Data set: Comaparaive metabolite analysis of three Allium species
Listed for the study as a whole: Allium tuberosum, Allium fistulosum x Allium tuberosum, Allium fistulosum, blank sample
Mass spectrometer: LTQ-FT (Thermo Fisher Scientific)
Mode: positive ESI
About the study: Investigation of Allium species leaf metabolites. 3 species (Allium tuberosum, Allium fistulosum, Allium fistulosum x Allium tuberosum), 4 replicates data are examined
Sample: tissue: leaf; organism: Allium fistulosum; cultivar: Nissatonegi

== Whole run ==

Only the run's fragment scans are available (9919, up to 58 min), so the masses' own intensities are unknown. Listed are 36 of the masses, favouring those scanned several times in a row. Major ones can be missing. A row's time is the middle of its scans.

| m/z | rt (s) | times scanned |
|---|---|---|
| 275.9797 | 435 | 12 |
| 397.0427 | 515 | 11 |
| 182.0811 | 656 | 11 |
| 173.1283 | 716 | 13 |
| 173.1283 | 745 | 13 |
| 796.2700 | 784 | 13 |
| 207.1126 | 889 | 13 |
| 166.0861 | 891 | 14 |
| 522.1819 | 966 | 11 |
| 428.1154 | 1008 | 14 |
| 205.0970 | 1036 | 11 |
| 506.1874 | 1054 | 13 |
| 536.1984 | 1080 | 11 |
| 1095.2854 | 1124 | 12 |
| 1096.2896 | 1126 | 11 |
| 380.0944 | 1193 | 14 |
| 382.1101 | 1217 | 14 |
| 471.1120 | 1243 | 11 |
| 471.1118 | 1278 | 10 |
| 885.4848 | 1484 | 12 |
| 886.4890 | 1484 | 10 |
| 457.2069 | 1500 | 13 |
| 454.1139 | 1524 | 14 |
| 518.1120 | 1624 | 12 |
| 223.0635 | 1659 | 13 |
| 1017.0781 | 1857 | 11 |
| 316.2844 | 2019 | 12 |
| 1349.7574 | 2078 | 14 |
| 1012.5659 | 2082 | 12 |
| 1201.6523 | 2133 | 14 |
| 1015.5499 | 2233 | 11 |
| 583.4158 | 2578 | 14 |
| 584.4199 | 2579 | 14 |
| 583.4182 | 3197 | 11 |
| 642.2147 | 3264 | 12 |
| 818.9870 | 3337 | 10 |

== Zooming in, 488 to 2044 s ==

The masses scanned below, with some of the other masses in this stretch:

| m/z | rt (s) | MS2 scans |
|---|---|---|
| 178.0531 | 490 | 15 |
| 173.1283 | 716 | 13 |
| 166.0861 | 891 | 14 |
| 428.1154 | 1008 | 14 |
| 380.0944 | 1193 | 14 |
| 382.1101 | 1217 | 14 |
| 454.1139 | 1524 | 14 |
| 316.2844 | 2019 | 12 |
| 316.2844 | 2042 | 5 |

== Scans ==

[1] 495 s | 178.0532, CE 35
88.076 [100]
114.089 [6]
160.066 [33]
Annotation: Composition C6H12NO3S+; not identified further. (p = 1.00)

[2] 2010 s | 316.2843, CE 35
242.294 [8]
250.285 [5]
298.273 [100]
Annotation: Composition C18H38NO3+; not identified further. (p = 0.92)

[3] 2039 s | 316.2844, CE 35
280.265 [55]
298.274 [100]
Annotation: Composition C18H38NO3+; not identified further. (p = 0.96).
Candidates for C18H37NO3 [M+H]+, with the chance of each:
  Prosopine, CC(O)CCCCCCCCCCC1CCC(O)C(CO)N1: 0.32
  none of these: 0.68

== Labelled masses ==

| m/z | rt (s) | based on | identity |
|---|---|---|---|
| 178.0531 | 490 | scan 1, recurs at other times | C6H12NO3S+ (perhaps background, or a peak's tail) |
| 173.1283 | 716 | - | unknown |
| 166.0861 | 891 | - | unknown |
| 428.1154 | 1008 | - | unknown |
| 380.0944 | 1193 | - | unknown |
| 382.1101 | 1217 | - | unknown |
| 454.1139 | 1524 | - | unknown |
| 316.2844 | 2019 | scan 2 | C18H38NO3+ |
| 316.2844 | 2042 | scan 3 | C18H38NO3+ |